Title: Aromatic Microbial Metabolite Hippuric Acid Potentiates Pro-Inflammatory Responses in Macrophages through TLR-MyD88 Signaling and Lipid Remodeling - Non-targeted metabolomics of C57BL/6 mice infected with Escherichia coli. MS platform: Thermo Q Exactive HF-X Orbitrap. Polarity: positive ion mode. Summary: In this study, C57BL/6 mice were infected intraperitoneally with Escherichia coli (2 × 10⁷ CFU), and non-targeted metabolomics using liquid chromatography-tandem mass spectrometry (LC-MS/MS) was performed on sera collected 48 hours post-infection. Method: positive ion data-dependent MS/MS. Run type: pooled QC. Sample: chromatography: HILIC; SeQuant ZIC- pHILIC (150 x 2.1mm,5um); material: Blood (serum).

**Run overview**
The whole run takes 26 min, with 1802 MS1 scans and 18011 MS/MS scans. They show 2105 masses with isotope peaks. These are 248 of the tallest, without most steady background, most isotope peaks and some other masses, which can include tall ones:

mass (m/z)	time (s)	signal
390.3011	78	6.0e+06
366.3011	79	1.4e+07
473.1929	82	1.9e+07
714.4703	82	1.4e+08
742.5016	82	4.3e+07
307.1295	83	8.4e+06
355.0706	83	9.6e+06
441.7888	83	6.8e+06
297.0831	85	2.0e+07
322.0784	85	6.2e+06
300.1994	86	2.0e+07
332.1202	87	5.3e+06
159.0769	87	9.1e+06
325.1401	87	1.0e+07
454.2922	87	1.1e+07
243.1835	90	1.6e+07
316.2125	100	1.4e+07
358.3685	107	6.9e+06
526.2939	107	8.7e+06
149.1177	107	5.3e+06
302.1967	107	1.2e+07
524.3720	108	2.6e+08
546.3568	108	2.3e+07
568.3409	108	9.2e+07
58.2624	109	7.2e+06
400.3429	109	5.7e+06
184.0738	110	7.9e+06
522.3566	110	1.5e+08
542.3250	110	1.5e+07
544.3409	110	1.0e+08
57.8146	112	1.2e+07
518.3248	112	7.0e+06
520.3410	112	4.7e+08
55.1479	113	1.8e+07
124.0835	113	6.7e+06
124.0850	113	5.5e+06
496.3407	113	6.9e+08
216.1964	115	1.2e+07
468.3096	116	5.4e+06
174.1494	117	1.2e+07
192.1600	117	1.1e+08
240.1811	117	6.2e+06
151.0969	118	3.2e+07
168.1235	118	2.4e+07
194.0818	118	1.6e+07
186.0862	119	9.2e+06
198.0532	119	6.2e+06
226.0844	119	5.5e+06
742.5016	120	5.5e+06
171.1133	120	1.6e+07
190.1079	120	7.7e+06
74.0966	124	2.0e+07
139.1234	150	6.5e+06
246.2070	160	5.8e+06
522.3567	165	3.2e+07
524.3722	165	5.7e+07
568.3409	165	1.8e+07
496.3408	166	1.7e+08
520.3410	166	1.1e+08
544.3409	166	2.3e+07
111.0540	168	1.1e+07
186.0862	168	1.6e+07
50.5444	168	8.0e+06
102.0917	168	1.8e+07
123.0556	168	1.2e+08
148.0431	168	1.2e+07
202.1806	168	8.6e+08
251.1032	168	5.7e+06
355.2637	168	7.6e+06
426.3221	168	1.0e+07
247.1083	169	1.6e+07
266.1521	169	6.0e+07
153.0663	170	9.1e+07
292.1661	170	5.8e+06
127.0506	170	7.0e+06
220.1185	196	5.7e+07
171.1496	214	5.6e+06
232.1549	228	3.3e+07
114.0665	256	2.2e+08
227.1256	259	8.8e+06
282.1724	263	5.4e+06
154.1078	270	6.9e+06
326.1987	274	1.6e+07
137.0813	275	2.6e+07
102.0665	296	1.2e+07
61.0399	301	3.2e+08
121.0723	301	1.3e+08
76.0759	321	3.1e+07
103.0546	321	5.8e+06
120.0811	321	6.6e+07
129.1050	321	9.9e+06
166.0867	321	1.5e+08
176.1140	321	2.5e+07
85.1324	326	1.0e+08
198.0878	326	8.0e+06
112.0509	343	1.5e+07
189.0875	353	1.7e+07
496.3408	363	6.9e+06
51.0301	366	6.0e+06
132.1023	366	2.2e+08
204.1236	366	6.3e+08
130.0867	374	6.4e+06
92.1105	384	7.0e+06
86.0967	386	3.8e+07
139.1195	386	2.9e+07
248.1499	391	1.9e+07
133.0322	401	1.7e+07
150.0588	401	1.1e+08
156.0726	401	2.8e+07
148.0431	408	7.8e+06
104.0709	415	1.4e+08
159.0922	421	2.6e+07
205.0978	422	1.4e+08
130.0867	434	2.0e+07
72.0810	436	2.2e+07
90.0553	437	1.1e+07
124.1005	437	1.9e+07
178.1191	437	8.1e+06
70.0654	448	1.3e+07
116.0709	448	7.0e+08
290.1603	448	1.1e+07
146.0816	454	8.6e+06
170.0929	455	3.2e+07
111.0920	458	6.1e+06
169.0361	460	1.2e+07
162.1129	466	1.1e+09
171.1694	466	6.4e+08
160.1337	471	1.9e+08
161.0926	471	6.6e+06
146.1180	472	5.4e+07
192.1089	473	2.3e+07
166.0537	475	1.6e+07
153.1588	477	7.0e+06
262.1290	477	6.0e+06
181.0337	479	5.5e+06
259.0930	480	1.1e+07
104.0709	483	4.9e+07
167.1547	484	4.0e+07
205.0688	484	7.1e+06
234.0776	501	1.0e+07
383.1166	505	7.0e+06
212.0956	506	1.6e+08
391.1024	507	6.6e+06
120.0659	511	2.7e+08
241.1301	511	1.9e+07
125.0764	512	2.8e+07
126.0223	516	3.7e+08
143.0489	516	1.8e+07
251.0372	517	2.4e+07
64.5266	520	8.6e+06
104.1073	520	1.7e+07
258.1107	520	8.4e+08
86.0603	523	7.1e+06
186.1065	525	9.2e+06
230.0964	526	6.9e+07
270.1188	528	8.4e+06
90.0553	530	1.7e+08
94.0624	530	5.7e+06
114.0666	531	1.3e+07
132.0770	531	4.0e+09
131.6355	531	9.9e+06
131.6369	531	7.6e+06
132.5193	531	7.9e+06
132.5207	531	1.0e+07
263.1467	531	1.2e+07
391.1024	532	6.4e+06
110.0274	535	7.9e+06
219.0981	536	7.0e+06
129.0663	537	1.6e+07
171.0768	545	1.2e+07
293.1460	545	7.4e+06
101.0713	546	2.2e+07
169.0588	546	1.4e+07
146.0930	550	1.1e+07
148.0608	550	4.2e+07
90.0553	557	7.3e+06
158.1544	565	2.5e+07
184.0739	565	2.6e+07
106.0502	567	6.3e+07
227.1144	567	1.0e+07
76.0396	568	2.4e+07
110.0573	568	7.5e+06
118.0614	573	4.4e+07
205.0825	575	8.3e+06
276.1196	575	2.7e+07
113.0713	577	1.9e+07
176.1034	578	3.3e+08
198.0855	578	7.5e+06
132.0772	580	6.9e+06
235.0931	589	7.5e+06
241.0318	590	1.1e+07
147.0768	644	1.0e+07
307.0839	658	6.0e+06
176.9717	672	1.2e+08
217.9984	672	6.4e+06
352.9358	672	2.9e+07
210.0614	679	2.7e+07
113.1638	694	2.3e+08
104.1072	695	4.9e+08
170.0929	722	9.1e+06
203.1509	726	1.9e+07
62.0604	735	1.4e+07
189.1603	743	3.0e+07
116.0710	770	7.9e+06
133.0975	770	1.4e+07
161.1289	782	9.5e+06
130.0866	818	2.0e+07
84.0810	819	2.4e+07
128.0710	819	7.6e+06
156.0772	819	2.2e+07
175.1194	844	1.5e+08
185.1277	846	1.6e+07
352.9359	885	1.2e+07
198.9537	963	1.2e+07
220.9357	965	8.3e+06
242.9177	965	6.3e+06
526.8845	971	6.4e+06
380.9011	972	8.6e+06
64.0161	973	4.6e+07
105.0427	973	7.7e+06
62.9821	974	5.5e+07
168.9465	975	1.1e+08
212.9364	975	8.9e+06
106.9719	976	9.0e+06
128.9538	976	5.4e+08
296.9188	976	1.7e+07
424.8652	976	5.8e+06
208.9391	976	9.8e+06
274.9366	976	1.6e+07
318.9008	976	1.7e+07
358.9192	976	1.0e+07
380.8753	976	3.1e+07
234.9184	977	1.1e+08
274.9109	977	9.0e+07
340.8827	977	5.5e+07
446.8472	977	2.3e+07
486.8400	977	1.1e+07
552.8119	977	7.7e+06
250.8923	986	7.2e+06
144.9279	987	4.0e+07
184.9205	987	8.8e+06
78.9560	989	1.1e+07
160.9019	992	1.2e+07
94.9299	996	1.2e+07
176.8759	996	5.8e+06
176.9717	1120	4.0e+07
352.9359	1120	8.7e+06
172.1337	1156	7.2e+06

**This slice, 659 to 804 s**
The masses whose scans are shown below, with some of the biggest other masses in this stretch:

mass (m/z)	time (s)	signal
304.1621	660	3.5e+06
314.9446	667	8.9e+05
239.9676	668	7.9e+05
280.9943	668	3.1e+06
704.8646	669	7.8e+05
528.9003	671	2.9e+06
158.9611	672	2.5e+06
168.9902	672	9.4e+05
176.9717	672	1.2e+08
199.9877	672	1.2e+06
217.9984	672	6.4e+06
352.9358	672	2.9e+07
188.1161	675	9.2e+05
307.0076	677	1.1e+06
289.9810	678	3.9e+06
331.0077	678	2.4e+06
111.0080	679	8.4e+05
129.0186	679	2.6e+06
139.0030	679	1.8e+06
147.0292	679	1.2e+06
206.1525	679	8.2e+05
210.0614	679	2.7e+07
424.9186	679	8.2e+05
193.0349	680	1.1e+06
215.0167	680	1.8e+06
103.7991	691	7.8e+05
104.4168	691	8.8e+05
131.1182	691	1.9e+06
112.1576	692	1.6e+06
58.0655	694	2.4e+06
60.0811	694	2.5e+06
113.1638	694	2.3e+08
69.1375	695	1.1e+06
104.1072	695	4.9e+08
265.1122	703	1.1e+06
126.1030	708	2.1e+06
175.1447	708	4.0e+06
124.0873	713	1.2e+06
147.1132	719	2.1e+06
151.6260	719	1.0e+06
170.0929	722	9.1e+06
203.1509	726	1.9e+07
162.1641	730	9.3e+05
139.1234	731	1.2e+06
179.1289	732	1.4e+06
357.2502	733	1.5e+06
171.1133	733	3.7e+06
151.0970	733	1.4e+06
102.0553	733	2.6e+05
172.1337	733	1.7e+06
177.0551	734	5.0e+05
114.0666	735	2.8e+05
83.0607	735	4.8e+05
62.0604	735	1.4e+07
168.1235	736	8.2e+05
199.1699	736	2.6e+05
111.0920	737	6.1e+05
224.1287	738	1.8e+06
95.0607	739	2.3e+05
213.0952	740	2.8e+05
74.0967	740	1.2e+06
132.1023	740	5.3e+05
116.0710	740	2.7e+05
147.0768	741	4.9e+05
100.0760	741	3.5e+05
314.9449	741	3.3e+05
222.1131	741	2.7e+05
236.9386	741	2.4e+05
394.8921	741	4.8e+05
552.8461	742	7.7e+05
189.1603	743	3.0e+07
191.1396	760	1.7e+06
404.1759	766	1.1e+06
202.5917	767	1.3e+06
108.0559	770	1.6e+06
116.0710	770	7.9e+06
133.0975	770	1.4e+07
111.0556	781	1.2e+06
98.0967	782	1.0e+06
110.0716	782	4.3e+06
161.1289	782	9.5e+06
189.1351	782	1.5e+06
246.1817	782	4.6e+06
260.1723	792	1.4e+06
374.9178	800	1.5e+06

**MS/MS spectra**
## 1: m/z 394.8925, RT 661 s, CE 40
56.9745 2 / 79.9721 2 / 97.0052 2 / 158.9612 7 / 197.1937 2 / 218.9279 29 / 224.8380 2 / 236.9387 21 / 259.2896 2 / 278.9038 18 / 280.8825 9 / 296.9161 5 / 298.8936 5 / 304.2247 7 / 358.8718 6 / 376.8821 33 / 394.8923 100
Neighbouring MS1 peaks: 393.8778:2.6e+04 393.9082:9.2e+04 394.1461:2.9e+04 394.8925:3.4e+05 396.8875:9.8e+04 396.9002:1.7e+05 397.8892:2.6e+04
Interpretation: Likely inorganic or metal-containing ion. Confidence 0.80.

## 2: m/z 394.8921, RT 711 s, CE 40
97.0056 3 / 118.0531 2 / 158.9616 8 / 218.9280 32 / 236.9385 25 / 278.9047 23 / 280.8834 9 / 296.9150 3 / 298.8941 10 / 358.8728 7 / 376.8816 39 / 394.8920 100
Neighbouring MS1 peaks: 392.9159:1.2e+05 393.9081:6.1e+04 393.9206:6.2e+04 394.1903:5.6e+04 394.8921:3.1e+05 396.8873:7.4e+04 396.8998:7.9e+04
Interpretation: Likely inorganic or metal-containing ion. Confidence 0.80.

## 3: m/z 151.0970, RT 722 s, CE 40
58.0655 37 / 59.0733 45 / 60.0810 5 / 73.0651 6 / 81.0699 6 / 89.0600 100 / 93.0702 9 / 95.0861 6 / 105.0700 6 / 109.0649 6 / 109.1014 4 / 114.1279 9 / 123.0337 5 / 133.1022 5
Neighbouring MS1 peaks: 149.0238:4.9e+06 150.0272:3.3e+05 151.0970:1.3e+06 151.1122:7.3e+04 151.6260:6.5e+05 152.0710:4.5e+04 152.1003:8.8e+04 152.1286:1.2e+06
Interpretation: Likely Triethylene glycol, OCCOCCOCCO (C6H14O4, [M+H]+). Confidence 0.78. Class: Organooxygen compounds.
Annotated peaks: 89.0600: C4H9O2+ (loss of C2H6O2); 73.0651: C4H9O+ (loss of C2H6O3)
Chance of each structure for C6H14O4 [M+H]+: Triethylene glycol, OCCOCCOCCO (78%); none of these (22%)

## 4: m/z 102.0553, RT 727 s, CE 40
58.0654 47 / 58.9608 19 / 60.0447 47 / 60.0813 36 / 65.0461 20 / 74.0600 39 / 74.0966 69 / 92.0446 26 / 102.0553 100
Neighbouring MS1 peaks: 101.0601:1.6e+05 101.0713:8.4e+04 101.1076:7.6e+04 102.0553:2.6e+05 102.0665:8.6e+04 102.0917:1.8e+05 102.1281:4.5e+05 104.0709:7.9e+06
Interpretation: The ion is C4H8NO2+. The spectrum may be mixed.

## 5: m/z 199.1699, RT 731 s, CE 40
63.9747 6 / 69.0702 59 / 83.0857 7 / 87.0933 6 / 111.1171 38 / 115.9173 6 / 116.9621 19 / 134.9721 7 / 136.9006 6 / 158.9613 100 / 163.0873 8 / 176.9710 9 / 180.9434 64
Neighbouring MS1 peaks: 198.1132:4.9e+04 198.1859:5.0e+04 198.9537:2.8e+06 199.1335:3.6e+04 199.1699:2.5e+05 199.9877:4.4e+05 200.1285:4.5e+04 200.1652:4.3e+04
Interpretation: The ion is C12H23O2+. Possibly formed in the source. The spectrum may be mixed.

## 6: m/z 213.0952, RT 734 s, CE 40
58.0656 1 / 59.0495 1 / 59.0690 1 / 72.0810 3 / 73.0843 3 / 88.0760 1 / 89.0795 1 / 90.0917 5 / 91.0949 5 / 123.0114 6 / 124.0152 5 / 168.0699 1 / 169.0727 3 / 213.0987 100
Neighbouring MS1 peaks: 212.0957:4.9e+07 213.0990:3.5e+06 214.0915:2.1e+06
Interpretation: Small ions: 90.0917 C4H12NO+, 88.0760 C4H10NO+, 59.0495 C3H7O+, 58.0656 C3H8N+. No confident formula. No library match. The spectrum may be mixed.

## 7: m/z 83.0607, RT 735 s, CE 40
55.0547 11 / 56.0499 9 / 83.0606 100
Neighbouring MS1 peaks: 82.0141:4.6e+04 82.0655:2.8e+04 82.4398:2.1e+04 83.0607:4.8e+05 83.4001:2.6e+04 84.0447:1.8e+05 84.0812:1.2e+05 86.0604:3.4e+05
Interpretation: C4H7N2+; most likely C4H6N2 as [M+H]+. No structure assigned.

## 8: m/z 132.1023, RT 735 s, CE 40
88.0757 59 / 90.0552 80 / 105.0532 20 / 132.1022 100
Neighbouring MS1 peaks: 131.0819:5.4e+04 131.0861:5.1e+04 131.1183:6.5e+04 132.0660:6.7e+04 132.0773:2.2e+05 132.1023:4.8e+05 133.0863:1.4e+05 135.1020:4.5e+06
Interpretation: C6H14NO2+; most likely C6H13NO2 as [M+H]+. No structure assigned. Confidence 0.82.
Annotated peaks: 132.1022: C6H14NO2+ (precursor); 90.0552: C3H8NO2+ (loss of C3H6); 88.0757: C4H10NO+ (loss of C2H4O)

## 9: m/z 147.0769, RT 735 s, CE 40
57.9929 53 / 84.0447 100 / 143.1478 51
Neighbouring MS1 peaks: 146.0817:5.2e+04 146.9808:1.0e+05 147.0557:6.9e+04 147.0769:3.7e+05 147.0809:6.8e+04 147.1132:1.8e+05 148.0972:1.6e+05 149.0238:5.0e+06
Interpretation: C5H11N2O3+; most likely C5H10N2O3 as [M+H]+. No structure assigned. Confidence 0.72. The spectrum may be mixed.
Annotated peaks: 84.0447: C4H6NO+ (loss of CH5NO2); 57.9929: CNO2+ (loss of C4H11NO)
Chance of each structure for C5H10N2O3 [M+H]+: Glutamine, NC(=O)CCC(N)C(=O)O (30%); none of these (70%)

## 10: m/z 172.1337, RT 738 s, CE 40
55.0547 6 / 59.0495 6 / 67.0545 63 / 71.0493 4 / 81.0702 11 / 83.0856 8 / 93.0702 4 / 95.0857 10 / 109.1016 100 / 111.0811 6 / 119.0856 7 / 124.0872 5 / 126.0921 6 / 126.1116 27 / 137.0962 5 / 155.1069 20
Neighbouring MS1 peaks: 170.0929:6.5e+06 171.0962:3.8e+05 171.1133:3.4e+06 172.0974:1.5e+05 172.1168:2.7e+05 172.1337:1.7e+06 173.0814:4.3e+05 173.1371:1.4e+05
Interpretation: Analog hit: FA 9:2 | [M+H]+ | delta +17.0265 | +H3N. Ion formula C9H18NO2+. Most simply ammonia added, most simply the ammonium adduct of the same compound, position undetermined. The link is tentative.
Annotated peaks: 155.1069: C9H15O2+ (loss of NH3); 137.0962: C9H13O+ (loss of H2O + NH3); 126.0921: C7H12NO+ (loss of C2H6O); 119.0856: C9H11+ (loss of 2 H2O + NH3); 111.0811: C7H11O+ (loss of C2H7NO); 109.1016: C8H13+ (loss of CH5NO2); 95.0857: C7H11+ (loss of C2H7NO2); 93.0702: C7H9+; 83.0856: C6H11+ (loss of C3H7NO2); 81.0702: C6H9+ (loss of C3H9NO2); 71.0493: C4H7O+ (loss of C5H11NO); 67.0545: C5H7+ (loss of C4H11NO2); 59.0495: C3H7O+ (loss of C6H11NO); 55.0547: C4H7+ (loss of C5H11NO2)

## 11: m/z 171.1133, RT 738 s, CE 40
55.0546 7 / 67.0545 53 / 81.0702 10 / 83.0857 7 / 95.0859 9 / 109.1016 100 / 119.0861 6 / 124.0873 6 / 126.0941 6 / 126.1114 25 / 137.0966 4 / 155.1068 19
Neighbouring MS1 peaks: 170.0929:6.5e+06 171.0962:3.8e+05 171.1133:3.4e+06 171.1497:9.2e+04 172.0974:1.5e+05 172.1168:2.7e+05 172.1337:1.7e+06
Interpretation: The ion is C8H15N2O2+.

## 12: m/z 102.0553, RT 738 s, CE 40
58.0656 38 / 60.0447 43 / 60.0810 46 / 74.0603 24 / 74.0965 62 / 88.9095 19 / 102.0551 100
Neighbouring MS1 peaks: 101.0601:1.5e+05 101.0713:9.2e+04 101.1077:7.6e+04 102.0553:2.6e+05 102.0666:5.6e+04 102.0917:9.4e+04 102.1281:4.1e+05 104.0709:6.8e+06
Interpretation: The ion is C4H8NO2+. The spectrum may be mixed.

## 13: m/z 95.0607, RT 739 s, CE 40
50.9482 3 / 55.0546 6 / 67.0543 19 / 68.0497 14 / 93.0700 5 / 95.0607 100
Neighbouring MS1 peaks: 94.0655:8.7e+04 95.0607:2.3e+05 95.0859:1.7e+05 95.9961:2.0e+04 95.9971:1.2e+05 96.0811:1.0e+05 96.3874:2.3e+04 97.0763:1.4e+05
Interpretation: C5H7N2+; most likely C5H6N2 as [M+H]+. No structure assigned.

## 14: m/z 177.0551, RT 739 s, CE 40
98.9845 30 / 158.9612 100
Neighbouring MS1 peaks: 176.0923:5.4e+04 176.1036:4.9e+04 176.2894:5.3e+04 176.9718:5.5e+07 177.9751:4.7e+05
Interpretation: The ion is C10H9O3+. Possibly formed in the source. Some main peaks are unassigned, so the spectrum may be mixed. The spectrum may be mixed.

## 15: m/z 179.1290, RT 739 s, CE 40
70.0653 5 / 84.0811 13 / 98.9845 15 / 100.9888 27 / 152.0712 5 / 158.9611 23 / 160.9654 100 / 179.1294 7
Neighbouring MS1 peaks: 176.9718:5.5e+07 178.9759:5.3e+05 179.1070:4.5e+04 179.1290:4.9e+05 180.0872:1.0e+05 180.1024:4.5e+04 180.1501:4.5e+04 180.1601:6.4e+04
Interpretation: Best ion formula, uncertain: C9H15N4+. The call may need more than this one scan. Some main peaks are unassigned, so the spectrum may be mixed. The spectrum may be mixed.

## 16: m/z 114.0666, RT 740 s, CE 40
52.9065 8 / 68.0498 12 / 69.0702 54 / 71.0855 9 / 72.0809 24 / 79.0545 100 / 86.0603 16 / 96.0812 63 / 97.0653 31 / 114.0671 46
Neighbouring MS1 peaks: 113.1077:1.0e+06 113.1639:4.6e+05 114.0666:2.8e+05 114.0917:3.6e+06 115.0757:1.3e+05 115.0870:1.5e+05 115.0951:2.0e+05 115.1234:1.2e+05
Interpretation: Best ion formula, uncertain: C4H8N3O+. The call may need more than this one scan. The spectrum may be mixed.

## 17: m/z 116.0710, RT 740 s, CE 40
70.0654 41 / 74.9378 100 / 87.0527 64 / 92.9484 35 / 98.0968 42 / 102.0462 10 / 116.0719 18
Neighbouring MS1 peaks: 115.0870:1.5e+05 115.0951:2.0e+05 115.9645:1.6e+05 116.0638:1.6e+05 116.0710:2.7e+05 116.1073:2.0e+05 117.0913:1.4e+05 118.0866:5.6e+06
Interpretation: Best ion formula, uncertain: C5H10NO2+. Possibly formed in the source. Some main peaks are unassigned, so the spectrum may be mixed. The spectrum may be mixed.

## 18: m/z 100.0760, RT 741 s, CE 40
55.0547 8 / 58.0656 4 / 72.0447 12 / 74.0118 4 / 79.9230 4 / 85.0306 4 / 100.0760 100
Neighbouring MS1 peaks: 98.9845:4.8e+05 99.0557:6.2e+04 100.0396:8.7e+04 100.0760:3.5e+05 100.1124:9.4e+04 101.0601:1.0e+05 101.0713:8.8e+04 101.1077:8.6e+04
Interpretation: The ion is C5H10NO+. Confidence 1.00.
Annotated peaks: 100.0760: C5H10NO+ (precursor); 72.0447: C3H6NO+ (loss of C2H4); 58.0656: C3H8N+ (loss of C2H2O); 55.0547: C4H7+ (loss of CH3NO)
Chance of each structure: Butyl isocyanate, CCCCN=C=O as [M+H]+ (5%); N-(3-hydroxypropyl)acetamide, CC(=O)NCCCO as [M+H-H2O]+ (4%); cyclobutanecarboxamide, NC(=O)C1CCC1 as [M+H]+ (3%); none of these (88%)

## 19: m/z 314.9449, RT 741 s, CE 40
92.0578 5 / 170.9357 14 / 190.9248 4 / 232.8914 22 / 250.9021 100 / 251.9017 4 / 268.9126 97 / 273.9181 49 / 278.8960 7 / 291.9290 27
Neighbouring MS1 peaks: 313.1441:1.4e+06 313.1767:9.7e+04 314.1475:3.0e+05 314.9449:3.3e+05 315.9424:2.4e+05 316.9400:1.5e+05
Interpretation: Likely inorganic or metal-containing ion. Confidence 0.80.

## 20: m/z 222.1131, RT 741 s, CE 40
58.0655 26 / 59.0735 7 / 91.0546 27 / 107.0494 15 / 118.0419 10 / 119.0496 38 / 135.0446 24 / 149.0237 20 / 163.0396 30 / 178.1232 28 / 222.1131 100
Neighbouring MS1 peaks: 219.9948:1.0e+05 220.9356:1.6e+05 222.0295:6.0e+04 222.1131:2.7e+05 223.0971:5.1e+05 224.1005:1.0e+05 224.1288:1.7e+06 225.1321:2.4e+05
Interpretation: The ion is C12H16NO3+. Confidence 1.00.
Annotated peaks: 222.1131: C12H16NO3+ (precursor); 178.1232: C11H16NO+ (loss of CO2); 163.0396: C9H7O3+ (loss of C3H9N); 149.0237: C8H5O3+ (loss of C4H11N); 135.0446: C8H7O2+ (loss of C4H9NO); 119.0496: C8H7O+ (loss of C4H9NO2); 118.0419: C8H6O+•; 107.0494: C7H7O+ (loss of C5H9NO2); 91.0546: C7H7+ (loss of C5H9NO3); 58.0655: C3H8N+ (loss of C9H8O3)
Chance of each structure for C12H16NO3 [M]+: C[N+](C)(C)CC(=O)c1ccc(C(=O)O)cc1 (in silico) (9%); C[N+](C)(C)C(C(=O)O)C(=O)c1ccccc1 (in silico) (7%); none of these (84%)

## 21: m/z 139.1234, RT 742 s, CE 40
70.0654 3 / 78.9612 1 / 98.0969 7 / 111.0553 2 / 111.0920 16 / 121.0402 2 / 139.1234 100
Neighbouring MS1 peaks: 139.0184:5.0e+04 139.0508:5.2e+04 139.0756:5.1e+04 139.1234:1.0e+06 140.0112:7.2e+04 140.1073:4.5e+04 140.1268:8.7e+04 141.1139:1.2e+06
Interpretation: The ion is C8H15N2+. Confidence 1.00.
Annotated peaks: 139.1234: C8H15N2+ (precursor); 111.0920: C6H11N2+ (loss of C2H4); 98.0969: C6H12N+ (loss of C2H3N); 70.0654: C4H8N+ (loss of C4H7N)

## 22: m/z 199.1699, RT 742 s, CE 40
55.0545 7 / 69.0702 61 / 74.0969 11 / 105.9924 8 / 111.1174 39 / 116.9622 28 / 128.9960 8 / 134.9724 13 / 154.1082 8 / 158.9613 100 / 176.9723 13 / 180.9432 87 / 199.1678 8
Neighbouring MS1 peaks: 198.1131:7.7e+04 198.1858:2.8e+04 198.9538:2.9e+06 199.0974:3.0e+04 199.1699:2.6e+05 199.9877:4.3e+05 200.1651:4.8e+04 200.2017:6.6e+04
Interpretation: The ion is C12H23O2+. Possibly formed in the source. The spectrum may be mixed.

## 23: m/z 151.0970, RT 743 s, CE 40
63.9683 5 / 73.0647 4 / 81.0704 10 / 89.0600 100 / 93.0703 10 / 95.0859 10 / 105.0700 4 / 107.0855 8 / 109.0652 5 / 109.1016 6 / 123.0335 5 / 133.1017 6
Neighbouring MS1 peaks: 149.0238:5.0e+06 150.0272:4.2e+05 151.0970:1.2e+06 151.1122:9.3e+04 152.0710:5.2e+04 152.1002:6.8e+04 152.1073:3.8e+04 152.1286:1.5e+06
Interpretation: C6H15O4+; most likely C6H14O4 as [M+H]+. No structure assigned. Confidence 0.99. Class: Organooxygen compounds.
Annotated peaks: 89.0600: C4H9O2+ (loss of C2H6O2); 73.0647: C4H9O+ (loss of C2H6O3)
Chance of each structure for C6H14O4 [M+H]+: Triethylene glycol, OCCOCCOCCO (51%); none of these (49%)

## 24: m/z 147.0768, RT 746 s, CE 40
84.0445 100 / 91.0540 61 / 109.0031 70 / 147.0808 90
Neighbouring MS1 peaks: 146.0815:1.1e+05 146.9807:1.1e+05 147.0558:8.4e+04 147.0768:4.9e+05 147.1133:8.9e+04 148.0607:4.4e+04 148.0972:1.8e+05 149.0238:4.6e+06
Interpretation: C5H11N2O3+; most likely C5H10N2O3 as [M+H]+. No structure assigned.

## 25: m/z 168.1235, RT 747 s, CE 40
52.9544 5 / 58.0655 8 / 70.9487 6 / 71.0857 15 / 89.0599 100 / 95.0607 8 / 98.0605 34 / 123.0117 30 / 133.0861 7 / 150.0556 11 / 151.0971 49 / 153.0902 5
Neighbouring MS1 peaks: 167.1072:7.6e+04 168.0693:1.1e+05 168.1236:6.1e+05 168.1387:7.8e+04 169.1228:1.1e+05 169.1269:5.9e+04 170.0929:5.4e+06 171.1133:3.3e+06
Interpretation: The ion is C6H18NO4+. Confidence 1.00. Class: Organooxygen compounds.
Annotated peaks: 151.0971: C6H15O4+ (loss of NH3); 133.0861: C6H13O3+ (loss of H2O + NH3); 89.0599: C4H9O2+; 71.0857: C5H11+

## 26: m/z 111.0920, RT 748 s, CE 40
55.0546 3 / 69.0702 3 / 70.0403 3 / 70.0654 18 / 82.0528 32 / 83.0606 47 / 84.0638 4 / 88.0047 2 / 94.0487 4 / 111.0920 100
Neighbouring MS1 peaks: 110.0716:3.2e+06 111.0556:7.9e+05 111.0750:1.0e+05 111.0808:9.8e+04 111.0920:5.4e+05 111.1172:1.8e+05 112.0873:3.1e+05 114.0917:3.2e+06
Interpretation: The ion is C6H11N2+. Confidence 1.00.
Annotated peaks: 111.0920: C6H11N2+ (precursor); 83.0606: C4H7N2+ (loss of C2H4); 70.0654: C4H8N+ (loss of C2H3N); 69.0702: C5H9+ (loss of CH2N2); 55.0546: C4H7+ (loss of C2H4N2)

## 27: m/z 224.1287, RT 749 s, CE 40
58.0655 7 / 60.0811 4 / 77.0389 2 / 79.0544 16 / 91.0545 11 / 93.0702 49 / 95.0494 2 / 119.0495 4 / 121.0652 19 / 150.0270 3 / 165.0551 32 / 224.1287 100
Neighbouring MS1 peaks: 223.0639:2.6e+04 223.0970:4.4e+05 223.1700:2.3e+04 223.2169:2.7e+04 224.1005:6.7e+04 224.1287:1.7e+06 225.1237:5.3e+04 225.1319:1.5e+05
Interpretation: The ion is C12H18NO3+. Confidence 1.00.
Annotated peaks: 224.1287: C12H18NO3+ (precursor); 165.0551: C9H9O3+ (loss of C3H9N); 121.0652: C8H9O+ (loss of C4H9NO2); 119.0495: C8H7O+ (loss of C4H11NO2); 95.0494: C6H7O+ (loss of C6H11NO2); 93.0702: C7H9+ (loss of C5H9NO3); 91.0545: C7H7+ (loss of C5H11NO3); 79.0544: C6H7+ (loss of C6H11NO3); 77.0389: C6H5+ (loss of C6H13NO3); 60.0811: C3H10N+ (loss of C9H8O3); 58.0655: C3H8N+ (loss of C9H10O3)
Chance of each structure for C12H18NO3 [M]+: tyrosine betaine, C[N+](C)(C)C(Cc1ccc(O)cc1)C(=O)O (10%); C[N+](C)(C)CC(OC(=O)O)c1ccccc1 (in silico) (5%); none of these (85%)

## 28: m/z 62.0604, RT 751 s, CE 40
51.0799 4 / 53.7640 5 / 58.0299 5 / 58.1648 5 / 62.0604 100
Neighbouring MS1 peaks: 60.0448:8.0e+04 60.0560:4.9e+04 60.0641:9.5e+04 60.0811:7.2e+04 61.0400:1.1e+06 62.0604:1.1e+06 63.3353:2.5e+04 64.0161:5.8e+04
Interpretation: The ion is C2H8NO+. Possibly formed in the source.

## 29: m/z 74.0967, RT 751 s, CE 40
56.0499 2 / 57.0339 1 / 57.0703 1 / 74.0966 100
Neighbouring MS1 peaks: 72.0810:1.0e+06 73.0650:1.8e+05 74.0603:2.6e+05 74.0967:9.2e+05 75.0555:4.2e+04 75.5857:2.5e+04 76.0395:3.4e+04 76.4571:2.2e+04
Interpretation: Best ion formula, uncertain: C4H12N+.

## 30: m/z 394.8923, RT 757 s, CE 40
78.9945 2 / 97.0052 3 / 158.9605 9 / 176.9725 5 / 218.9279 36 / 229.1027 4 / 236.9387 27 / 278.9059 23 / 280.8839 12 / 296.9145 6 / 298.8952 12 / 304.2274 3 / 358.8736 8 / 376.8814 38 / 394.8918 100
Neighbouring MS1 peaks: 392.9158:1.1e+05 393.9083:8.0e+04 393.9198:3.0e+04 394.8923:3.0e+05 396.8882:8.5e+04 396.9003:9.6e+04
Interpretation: Likely inorganic or metal-containing ion. Confidence 0.80.

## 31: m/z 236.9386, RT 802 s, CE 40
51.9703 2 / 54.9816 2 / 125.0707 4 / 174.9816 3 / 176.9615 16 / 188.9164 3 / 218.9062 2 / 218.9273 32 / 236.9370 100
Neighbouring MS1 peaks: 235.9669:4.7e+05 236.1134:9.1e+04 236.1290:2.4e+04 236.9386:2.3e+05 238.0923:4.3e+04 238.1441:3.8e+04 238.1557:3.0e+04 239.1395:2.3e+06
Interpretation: Likely inorganic or metal-containing ion. Confidence 0.80.

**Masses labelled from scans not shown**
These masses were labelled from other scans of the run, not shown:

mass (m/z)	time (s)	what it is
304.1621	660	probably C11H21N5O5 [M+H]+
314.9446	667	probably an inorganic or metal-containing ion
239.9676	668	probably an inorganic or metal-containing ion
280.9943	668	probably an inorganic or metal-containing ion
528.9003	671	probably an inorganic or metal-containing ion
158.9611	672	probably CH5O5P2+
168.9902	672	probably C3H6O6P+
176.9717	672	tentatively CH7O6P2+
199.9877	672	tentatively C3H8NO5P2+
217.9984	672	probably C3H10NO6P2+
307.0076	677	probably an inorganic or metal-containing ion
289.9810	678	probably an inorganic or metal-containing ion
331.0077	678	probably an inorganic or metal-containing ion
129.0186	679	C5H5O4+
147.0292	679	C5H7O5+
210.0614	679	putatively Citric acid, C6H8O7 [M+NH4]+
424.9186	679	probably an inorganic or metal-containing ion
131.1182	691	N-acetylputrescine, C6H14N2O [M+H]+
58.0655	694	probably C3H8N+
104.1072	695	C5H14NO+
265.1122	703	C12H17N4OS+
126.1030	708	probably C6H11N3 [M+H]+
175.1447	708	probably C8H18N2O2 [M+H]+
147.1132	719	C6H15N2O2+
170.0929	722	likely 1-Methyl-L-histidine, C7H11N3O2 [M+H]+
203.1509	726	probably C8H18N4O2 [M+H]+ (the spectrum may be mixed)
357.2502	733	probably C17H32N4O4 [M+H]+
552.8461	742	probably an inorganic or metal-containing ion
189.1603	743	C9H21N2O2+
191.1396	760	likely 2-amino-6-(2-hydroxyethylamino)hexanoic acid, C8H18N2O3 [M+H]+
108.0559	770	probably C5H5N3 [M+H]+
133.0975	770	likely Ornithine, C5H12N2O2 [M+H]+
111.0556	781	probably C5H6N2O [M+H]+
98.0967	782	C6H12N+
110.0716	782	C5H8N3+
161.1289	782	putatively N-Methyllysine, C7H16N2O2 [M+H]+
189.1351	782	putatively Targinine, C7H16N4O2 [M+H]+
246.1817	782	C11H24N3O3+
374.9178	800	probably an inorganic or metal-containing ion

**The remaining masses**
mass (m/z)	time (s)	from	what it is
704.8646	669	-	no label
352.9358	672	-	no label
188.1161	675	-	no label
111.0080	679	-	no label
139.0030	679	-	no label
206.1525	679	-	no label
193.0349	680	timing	probably [M+H]+ of the molecule that gives 210.0614 (putatively Citric acid)
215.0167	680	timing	probably [M+Na]+ of the molecule that gives 210.0614 (putatively Citric acid)
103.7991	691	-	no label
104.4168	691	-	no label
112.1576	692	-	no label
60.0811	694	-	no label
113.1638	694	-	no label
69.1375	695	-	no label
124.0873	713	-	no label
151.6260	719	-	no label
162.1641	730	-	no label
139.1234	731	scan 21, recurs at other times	C8H15N2+ (perhaps background, or a peak's tail)
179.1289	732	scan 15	tentatively C9H15N4+ (the spectrum may be mixed)
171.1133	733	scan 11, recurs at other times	probably C8H15N2O2+ (perhaps background, or a peak's tail)
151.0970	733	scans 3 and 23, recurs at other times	likely Triethylene glycol, C6H14O4 [M+H]+, usually a lab contaminant (perhaps background, or a peak's tail)
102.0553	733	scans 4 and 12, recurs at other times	probably C4H8NO2+ (the spectrum may be mixed) (perhaps background, or a peak's tail)
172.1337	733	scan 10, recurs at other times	C9H18NO2+ (perhaps background, or a peak's tail)
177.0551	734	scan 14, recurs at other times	probably C10H9O3+ (the spectrum may be mixed) (perhaps background, or a peak's tail)
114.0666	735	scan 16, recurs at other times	tentatively C4H8N3O+ (the spectrum may be mixed) (perhaps background, or a peak's tail)
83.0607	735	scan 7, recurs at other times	probably C4H6N2 [M+H]+ (perhaps background, or a peak's tail)
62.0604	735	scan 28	probably C2H8NO+
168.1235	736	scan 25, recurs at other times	C6H18NO4+ (perhaps background, or a peak's tail)
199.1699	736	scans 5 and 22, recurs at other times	probably C12H23O2+ (the spectrum may be mixed) (perhaps background, or a peak's tail)
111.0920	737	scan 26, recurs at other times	C6H11N2+ (perhaps background, or a peak's tail)
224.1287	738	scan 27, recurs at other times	C12H18NO3+ (perhaps background, or a peak's tail)
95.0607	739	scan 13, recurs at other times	probably C5H6N2 [M+H]+ (perhaps background, or a peak's tail)
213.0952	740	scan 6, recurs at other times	no label (perhaps background, or a peak's tail)
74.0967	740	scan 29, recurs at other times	tentatively C4H12N+ (perhaps background, or a peak's tail)
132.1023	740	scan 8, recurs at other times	probably C6H13NO2 [M+H]+ (perhaps background, or a peak's tail)
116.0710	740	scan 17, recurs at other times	tentatively C5H10NO2+ (the spectrum may be mixed) (perhaps background, or a peak's tail)
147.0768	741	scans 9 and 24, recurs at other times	probably C5H10N2O3 [M+H]+ (the spectrum may be mixed) (perhaps background, or a peak's tail)
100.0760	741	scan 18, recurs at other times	C5H10NO+ (perhaps background, or a peak's tail)
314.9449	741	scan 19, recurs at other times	probably an inorganic or metal-containing ion (perhaps background, or a peak's tail)
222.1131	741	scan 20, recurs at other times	C12H16NO3+ (perhaps background, or a peak's tail)
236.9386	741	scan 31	probably an inorganic or metal-containing ion
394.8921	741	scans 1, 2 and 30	probably an inorganic or metal-containing ion
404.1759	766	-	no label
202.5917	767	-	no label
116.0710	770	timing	probably [M+H-NH3]+ of the molecule that gives 133.0975 (likely Ornithine)
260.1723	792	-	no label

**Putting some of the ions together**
- At 679 s, 3 masses probably come from one molecule, putatively Citric acid (C6H8O7): 210.0614 [M+NH4]+, 193.0349 [M+H]+ and 215.0167 [M+Na]+.
- At 770 s, 2 masses probably come from one molecule, likely Ornithine (C5H12N2O2): 133.0975 [M+H]+ and 116.0710 [M+H-NH3]+.